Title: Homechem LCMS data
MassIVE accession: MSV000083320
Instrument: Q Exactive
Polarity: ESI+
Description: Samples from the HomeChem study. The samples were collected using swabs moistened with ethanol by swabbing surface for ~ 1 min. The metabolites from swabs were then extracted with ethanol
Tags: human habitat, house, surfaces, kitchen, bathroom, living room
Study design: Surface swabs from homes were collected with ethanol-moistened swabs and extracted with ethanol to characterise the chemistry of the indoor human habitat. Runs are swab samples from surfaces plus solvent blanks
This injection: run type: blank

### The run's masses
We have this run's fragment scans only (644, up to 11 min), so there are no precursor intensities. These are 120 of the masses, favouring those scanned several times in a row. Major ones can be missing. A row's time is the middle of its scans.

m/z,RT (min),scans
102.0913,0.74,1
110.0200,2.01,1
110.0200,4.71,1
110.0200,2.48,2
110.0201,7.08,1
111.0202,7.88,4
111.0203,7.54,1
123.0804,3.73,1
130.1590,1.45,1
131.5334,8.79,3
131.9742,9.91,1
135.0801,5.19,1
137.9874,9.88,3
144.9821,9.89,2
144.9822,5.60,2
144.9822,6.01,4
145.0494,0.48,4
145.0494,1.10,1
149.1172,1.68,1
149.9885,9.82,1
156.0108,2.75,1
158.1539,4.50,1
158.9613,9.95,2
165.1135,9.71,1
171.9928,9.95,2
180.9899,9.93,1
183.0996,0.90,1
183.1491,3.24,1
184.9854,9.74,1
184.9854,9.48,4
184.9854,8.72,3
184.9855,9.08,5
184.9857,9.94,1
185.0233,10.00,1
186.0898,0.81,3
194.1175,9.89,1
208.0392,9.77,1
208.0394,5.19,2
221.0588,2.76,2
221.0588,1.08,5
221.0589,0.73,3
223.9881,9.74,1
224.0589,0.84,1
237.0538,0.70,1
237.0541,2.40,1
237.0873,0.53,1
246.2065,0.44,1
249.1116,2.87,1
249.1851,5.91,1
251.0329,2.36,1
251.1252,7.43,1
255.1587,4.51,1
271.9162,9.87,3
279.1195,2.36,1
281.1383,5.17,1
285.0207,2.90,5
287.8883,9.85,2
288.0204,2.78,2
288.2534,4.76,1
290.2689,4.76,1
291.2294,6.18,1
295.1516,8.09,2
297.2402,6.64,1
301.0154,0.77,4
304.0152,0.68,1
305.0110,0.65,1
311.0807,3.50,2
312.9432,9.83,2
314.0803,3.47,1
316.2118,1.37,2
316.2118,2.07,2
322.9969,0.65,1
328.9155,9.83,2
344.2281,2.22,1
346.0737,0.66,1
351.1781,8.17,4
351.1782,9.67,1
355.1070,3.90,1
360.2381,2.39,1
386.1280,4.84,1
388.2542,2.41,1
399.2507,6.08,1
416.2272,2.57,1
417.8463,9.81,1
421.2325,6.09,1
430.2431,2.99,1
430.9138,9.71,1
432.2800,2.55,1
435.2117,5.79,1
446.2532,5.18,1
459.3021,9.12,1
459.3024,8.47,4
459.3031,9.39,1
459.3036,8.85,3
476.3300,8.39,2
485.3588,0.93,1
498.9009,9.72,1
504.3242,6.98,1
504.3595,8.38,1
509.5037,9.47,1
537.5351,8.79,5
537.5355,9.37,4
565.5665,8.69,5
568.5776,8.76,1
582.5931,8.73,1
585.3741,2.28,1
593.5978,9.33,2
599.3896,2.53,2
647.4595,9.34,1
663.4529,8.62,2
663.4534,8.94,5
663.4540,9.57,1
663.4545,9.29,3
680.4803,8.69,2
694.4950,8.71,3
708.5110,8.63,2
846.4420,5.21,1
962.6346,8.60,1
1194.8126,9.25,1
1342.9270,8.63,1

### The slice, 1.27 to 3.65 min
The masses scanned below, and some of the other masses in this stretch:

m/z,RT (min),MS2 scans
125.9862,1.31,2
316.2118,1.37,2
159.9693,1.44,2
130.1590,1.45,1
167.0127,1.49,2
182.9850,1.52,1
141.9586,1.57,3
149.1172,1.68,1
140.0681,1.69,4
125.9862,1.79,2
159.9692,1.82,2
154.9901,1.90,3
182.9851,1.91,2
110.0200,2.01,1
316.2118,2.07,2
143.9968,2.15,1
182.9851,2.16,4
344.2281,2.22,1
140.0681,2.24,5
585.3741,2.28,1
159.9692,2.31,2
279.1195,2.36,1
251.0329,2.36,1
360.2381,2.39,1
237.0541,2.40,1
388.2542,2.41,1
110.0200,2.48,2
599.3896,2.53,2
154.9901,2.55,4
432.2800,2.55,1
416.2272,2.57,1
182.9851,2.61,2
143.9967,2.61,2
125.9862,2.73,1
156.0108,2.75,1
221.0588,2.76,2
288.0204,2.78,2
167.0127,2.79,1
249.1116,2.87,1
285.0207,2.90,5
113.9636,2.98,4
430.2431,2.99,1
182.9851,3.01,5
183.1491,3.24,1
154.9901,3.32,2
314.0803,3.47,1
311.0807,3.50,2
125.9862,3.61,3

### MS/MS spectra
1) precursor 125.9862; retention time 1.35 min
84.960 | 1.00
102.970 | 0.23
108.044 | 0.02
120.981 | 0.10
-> Reads as calcium adduct ion (CaC3H4NO2+).

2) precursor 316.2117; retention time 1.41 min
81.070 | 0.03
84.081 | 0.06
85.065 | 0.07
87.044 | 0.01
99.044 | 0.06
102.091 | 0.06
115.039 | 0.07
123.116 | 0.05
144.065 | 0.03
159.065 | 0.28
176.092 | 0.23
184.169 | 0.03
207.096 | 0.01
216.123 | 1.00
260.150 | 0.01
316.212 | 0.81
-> Tentatively COC(=O)CCC(=O)OCCN1C(C)(C)CC(O)CC1(C)C (C16H29NO5, [M+H]+).
Fragment ions:
  84.081 C5H10N+
  85.065 C5H9O+
  99.044 C5H7O2+
  102.091 C5H12NO+
  115.039 C5H7O3+
  123.116 C9H15+
  159.065 C7H11O4+
  176.092 C7H14NO4+
  216.123 C10H18NO4+
  316.212 precursor
Ranked candidates for C16H29NO5 [M+H]+:
  COC(=O)CCC(=O)OCCN1C(C)(C)CC(O)CC1(C)C (0.66)
  C=C(CC(=O)OC)OOCCN1C(C)(C)CC(O)CC1(C)C (0.06)
  COC(=O)CCC(=O)OCCN1C(C)(C)CCC(O)C1(C)C (0.03)
  something else (0.25)

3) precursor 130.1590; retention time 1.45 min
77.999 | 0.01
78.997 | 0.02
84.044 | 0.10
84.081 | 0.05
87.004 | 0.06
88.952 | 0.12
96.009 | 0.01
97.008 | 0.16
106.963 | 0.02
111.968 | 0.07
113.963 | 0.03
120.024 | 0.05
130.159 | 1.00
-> Tentative composition C8H20N+.

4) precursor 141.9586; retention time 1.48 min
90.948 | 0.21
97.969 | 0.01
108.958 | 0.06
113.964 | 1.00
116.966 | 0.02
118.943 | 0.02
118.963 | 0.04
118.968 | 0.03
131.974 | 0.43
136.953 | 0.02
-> Reads as inorganic or metal-containing ion.

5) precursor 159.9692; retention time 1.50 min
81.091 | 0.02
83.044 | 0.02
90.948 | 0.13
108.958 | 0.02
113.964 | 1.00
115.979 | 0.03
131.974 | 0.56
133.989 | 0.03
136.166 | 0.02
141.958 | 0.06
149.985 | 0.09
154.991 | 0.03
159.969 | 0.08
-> Reads as inorganic or metal-containing ion.

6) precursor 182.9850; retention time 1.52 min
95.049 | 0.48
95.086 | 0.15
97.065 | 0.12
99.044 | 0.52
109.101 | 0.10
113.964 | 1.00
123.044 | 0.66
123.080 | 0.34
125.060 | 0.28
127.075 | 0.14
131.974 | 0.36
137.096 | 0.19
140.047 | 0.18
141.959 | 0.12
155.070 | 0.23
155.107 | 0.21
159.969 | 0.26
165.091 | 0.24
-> Reads as iron adduct ion (FeC5H7N2O2+). This scan alone may not settle the call.

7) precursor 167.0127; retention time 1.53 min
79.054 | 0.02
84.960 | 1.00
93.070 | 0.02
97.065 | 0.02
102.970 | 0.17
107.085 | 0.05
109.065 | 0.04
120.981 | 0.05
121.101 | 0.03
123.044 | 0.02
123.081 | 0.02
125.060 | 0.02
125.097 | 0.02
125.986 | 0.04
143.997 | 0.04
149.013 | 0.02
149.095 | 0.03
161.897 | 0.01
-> Reads as calcium adduct ion (CaC5H7N2O2+).

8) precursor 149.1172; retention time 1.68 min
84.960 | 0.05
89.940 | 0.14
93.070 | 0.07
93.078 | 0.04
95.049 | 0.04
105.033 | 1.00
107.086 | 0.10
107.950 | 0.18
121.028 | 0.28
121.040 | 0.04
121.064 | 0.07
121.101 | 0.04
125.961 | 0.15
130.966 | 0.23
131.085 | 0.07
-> Tentative composition C7H17O3+.

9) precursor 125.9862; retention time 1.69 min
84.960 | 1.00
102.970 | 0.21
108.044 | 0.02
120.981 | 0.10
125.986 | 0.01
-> Reads as calcium adduct ion (CaC3H4NO2+).

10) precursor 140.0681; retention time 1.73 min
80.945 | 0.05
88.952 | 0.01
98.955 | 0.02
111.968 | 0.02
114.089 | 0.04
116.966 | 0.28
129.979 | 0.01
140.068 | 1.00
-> Reads as inorganic or metal-containing ion.

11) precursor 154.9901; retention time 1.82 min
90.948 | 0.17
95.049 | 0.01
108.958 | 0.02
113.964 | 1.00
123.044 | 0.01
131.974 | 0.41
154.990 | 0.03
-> Reads as inorganic or metal-containing ion.

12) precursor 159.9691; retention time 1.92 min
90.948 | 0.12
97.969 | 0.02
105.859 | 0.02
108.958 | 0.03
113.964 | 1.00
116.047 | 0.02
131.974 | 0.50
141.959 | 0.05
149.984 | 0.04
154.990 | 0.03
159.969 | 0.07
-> Reads as inorganic or metal-containing ion.

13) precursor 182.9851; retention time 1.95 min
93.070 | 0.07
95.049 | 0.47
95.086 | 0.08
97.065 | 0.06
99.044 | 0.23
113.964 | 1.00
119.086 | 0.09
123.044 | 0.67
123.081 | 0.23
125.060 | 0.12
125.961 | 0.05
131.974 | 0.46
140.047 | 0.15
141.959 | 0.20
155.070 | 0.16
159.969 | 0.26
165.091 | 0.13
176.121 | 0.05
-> Reads as iron adduct ion (FeC5H7N2O2+). This scan alone may not settle the call.

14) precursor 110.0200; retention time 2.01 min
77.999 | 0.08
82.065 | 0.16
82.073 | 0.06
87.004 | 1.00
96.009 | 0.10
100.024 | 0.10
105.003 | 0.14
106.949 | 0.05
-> Reads as inorganic or metal-containing ion. This scan alone may not settle the call.

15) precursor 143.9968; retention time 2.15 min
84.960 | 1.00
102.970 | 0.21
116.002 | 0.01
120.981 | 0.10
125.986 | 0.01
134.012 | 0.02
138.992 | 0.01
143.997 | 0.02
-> Reads as calcium adduct ion (CaC4H5N2Na+).

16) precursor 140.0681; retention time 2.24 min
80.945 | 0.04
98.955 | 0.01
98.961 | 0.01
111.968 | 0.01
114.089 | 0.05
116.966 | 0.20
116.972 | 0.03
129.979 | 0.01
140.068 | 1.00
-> Reads as inorganic or metal-containing ion.

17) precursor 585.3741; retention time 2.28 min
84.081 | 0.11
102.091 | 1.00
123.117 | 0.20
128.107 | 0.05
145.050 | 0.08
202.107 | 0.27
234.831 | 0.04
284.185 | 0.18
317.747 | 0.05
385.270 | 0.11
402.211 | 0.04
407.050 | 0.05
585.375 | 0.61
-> Tentative composition C30H53N2O9+.
Fragment ions:
  84.081 C5H10N+
  102.091 C5H12NO+
  123.117 C9H15+
  128.107 C7H14NO+
  145.050 C6H9O4+
  202.107 C9H16NO4+
  284.185 C15H26NO4+
  385.270 C20H37N2O5+
  402.211 C19H32NO8+
  585.375 precursor
Ranked candidates for C30H52N2O9 [M+H]+:
  CC1(C)CC(OC(=O)CCC(=O)OC2CC(C)(C)N(CCOC(=O)CCC(=O)O)C(C)(C)C2)CC(C)(C)N1CCO (in silico) (0.10)
  something else (0.90)

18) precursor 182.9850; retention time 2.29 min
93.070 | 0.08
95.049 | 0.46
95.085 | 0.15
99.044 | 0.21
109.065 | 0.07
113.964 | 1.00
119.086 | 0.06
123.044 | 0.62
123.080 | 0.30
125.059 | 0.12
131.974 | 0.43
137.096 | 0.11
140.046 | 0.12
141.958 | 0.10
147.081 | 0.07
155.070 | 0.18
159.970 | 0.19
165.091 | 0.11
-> Reads as iron adduct ion (FeC5H7N2O2+).

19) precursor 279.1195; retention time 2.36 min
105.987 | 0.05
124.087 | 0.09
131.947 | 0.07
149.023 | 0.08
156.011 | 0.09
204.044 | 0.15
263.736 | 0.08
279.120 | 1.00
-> Tentative composition C13H20NaO5+. This ion alone may not settle the call.

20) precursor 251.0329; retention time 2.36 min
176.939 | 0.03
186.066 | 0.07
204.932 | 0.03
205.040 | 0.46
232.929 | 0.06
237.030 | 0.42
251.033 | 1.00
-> C10H8ClN4O2+; most likely C10H7ClN4O2 as [M+H]+. No structure assigned.

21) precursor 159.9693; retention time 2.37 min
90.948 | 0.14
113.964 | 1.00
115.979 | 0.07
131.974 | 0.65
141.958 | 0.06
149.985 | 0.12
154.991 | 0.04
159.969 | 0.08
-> Reads as inorganic or metal-containing ion.

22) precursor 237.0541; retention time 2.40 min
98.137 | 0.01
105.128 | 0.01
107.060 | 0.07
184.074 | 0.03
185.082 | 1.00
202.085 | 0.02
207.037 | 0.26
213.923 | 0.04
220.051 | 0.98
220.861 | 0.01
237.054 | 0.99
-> Candidate ion formulas, none certain: C10H10ClN4O+ 0.52. If right, neutral C10H9ClN4O, [M+H]+. Assuming C10H10ClN4O+: peaks explained: 185.082 C10H9N4+, 107.060 C6H7N2+.

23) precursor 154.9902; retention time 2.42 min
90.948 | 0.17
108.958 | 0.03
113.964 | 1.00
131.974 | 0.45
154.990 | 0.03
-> Reads as inorganic or metal-containing ion.

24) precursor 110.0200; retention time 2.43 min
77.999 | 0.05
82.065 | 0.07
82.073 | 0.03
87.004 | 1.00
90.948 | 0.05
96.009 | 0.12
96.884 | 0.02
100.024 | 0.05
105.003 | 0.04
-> Reads as inorganic or metal-containing ion.

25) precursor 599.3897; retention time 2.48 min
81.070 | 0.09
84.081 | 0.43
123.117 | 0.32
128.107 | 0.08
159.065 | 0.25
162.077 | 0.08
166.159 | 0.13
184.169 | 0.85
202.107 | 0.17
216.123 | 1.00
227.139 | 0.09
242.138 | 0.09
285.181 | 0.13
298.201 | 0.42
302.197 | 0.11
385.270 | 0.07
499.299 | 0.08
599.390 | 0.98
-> Tentative composition C31H55N2O9+.
Fragment ions:
  81.070 C6H9+
  84.081 C5H10N+
  123.117 C9H15+
  128.107 C7H14NO+
  159.065 C7H11O4+
  162.077 C6H12NO4+
  166.159 C11H20N+
  184.169 C11H22NO+
  202.107 C9H16NO4+
  216.123 C10H18NO4+
  227.139 C11H19N2O3+
  242.138 C12H20NO4+
  285.181 C14H25N2O4+
  298.201 C16H28NO4+
  302.197 C15H28NO5+
  385.270 C20H37N2O5+
  499.299 C25H43N2O8+
  599.390 precursor

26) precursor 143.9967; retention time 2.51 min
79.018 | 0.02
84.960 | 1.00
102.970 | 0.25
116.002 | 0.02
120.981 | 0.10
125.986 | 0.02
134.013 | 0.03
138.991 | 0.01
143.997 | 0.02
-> Reads as calcium adduct ion (CaC4H5N2Na+).

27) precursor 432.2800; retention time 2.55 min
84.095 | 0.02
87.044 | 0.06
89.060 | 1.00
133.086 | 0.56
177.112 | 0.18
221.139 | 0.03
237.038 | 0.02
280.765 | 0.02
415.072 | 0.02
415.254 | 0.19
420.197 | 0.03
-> Likely Nonaethylene glycol, OCCOCCOCCOCCOCCOCCOCCOCCOCCO (C18H38O10, [M+NH4]+). Likely class: Organooxygen compounds.
Fragment ions:
  87.044 C4H7O2+
  89.060 C4H9O2+
  133.086 C6H13O3+
  177.112 C8H17O4+
  415.254 C18H39O10+
Ranked candidates for C18H38O10 [M+NH4]+:
  Nonaethylene glycol, OCCOCCOCCOCCOCCOCCOCCOCCOCCO (0.88)
  something else (0.12)

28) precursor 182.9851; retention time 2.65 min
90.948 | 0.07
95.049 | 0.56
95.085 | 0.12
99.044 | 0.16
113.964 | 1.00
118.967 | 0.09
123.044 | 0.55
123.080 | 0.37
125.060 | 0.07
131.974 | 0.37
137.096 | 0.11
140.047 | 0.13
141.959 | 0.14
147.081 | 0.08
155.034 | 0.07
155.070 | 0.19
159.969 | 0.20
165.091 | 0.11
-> Reads as iron adduct ion (FeC5H7N2O2+). This scan alone may not settle the call.

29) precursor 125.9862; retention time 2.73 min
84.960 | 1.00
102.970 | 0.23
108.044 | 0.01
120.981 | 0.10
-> Reads as calcium adduct ion (CaC3H4NO2+).

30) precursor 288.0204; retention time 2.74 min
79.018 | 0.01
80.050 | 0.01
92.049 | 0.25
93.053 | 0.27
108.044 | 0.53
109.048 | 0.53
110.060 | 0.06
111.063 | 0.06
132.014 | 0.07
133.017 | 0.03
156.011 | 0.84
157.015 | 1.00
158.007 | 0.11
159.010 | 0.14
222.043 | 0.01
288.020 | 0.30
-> Tentatively Cc1onc(NS(=O)(=O)c2ccc(N)cc2)c1Cl (C10H10ClN3O3S, [M+H]+).
Fragment ions:
  92.049 C6H6N+
  108.044 C6H6NO+
  110.060 C6H8NO+
  156.011 C6H6NO2S+
  159.010 C6H7O3S+
  288.020 precursor
Ranked candidates for C10H10ClN3O3S [M+H]+:
  Cc1onc(NS(=O)(=O)c2ccc(N)cc2)c1Cl (0.65)
  something else (0.35)

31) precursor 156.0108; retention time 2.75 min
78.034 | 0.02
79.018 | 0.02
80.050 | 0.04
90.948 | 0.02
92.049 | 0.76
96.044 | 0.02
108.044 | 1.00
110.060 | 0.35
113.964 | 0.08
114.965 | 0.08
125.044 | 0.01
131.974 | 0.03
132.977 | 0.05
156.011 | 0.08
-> Likely Sulfanilic acid, Nc1ccc(S(=O)(=O)O)cc1 (C6H7NO3S, [M+H-H2O]+).
Fragment ions:
  92.049 C6H6N+
  108.044 C6H6NO+
  113.964 C3NO2S+
  156.011 precursor
Ranked candidates for C6H7NO3S [M+H-H2O]+:
  Sulfanilic acid, Nc1ccc(S(=O)(=O)O)cc1 (0.84)
  something else (0.16)

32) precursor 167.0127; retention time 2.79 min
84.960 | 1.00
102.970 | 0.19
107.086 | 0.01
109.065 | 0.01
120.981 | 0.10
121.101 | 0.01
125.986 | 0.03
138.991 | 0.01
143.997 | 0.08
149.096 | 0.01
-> Reads as inorganic or metal-containing ion.

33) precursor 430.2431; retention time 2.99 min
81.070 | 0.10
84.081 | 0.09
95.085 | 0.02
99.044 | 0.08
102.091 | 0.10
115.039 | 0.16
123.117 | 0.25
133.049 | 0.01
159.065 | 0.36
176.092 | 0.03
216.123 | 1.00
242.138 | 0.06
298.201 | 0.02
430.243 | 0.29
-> Likely COC(=O)CCC(=O)OCCN1C(C)(C)CC(OC(=O)CCC(=O)OC)CC1(C)C (C21H35NO8, [M+H]+). Likely class: Carboxylic acids and derivatives.
Fragment ions:
  81.070 C6H9+
  84.081 C5H10N+ tetrahydropyridinium (piperidine type)
  99.044 C5H7O2+
  102.091 C5H12NO+
  115.039 C5H7O3+
  123.117 C9H15+
  159.065 C7H11O4+
  216.123 C10H18NO4+
  242.138 C12H20NO4+
  430.243 precursor
Ranked candidates for C21H35NO8 [M+H]+:
  COC(=O)CCC(=O)OCCN1C(C)(C)CC(OC(=O)CCC(=O)OC)CC1(C)C (0.78)
  something else (0.22)

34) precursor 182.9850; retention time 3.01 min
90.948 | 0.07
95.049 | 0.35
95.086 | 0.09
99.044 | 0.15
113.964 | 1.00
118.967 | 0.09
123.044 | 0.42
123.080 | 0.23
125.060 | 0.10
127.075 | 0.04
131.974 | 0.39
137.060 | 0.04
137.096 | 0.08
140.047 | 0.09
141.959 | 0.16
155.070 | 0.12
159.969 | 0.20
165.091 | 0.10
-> Reads as iron adduct ion (FeC5H7N2O2+). This scan alone may not settle the call.

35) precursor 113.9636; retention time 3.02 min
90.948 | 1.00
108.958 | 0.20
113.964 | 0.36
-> Reads as iron adduct ion (FeC2H4NO+). This scan alone may not settle the call.

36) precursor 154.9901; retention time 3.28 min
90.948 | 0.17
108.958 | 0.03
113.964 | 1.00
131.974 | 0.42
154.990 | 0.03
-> Reads as inorganic or metal-containing ion.

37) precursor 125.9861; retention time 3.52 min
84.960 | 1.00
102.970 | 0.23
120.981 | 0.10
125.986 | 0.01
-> Reads as calcium adduct ion (CaC3H4NO2+).

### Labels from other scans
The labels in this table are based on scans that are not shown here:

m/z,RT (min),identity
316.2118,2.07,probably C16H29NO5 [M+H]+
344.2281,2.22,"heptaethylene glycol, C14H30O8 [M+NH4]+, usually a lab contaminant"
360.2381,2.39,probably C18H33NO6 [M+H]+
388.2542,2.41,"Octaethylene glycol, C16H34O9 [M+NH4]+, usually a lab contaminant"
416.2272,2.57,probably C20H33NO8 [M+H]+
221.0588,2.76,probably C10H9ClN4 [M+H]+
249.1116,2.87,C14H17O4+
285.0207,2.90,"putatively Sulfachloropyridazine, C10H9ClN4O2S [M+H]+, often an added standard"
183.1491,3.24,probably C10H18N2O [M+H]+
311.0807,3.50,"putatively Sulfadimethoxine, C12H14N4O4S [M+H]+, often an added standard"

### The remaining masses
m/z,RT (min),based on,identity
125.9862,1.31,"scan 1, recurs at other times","probably a calcium adduct ion (perhaps background, or a peak's tail)"
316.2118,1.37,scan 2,"tentatively COC(=O)CCC(=O)OCCN1C(C)(C)CC(O)CC1(C)C, C16H29NO5 [M+H]+, usually a lab contaminant"
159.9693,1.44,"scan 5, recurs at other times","probably an inorganic or metal-containing ion (perhaps background, or a peak's tail)"
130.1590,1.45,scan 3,tentatively C8H20N+
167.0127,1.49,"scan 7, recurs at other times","probably a calcium adduct ion (perhaps background, or a peak's tail)"
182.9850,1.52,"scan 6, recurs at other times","probably an iron adduct ion (perhaps background, or a peak's tail)"
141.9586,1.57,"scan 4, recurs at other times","probably an inorganic or metal-containing ion (perhaps background, or a peak's tail)"
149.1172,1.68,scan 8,tentatively C7H17O3+
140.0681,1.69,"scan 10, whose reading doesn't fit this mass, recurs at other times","unknown (perhaps background, or a peak's tail)"
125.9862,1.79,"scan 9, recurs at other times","probably a calcium adduct ion (perhaps background, or a peak's tail)"
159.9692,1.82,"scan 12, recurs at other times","probably an inorganic or metal-containing ion (perhaps background, or a peak's tail)"
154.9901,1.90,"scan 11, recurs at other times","probably an inorganic or metal-containing ion (perhaps background, or a peak's tail)"
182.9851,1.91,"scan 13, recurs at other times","probably an iron adduct ion (perhaps background, or a peak's tail)"
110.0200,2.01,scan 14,probably an inorganic or metal-containing ion
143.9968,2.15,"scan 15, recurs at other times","probably a calcium adduct ion (perhaps background, or a peak's tail)"
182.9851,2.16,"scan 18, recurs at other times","probably an iron adduct ion (perhaps background, or a peak's tail)"
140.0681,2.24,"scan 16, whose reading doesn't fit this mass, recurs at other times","unknown (perhaps background, or a peak's tail)"
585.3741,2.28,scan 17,tentatively C30H53N2O9+
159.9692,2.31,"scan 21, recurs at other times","probably an inorganic or metal-containing ion (perhaps background, or a peak's tail)"
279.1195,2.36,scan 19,tentatively C13H20NaO5+
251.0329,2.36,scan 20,probably C10H7ClN4O2 [M+H]+
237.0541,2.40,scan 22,unknown
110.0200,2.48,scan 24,probably an inorganic or metal-containing ion
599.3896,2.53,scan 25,tentatively C31H55N2O9+
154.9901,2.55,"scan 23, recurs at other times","probably an inorganic or metal-containing ion (perhaps background, or a peak's tail)"
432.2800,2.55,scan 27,"likely Nonaethylene glycol, C18H38O10 [M+NH4]+, usually a lab contaminant"
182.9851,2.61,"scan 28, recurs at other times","probably an iron adduct ion (perhaps background, or a peak's tail)"
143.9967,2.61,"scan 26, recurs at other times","probably a calcium adduct ion (perhaps background, or a peak's tail)"
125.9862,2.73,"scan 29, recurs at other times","probably a calcium adduct ion (perhaps background, or a peak's tail)"
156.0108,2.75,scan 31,"likely Sulfanilic acid, C6H7NO3S [M+H-H2O]+, usually a lab contaminant"
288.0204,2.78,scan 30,"tentatively Cc1onc(NS(=O)(=O)c2ccc(N)cc2)c1Cl, C10H10ClN3O3S [M+H]+, often an added standard"
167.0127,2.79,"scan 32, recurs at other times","probably an inorganic or metal-containing ion (perhaps background, or a peak's tail)"
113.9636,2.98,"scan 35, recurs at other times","probably an iron adduct ion (perhaps background, or a peak's tail)"
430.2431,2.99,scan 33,"likely COC(=O)CCC(=O)OCCN1C(C)(C)CC(OC(=O)CCC(=O)OC)CC1(C)C, C21H35NO8 [M+H]+, usually a lab contaminant"
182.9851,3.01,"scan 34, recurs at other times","probably an iron adduct ion (perhaps background, or a peak's tail)"
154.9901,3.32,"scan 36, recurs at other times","probably an inorganic or metal-containing ion (perhaps background, or a peak's tail)"
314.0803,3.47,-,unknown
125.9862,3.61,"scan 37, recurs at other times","probably a calcium adduct ion (perhaps background, or a peak's tail)"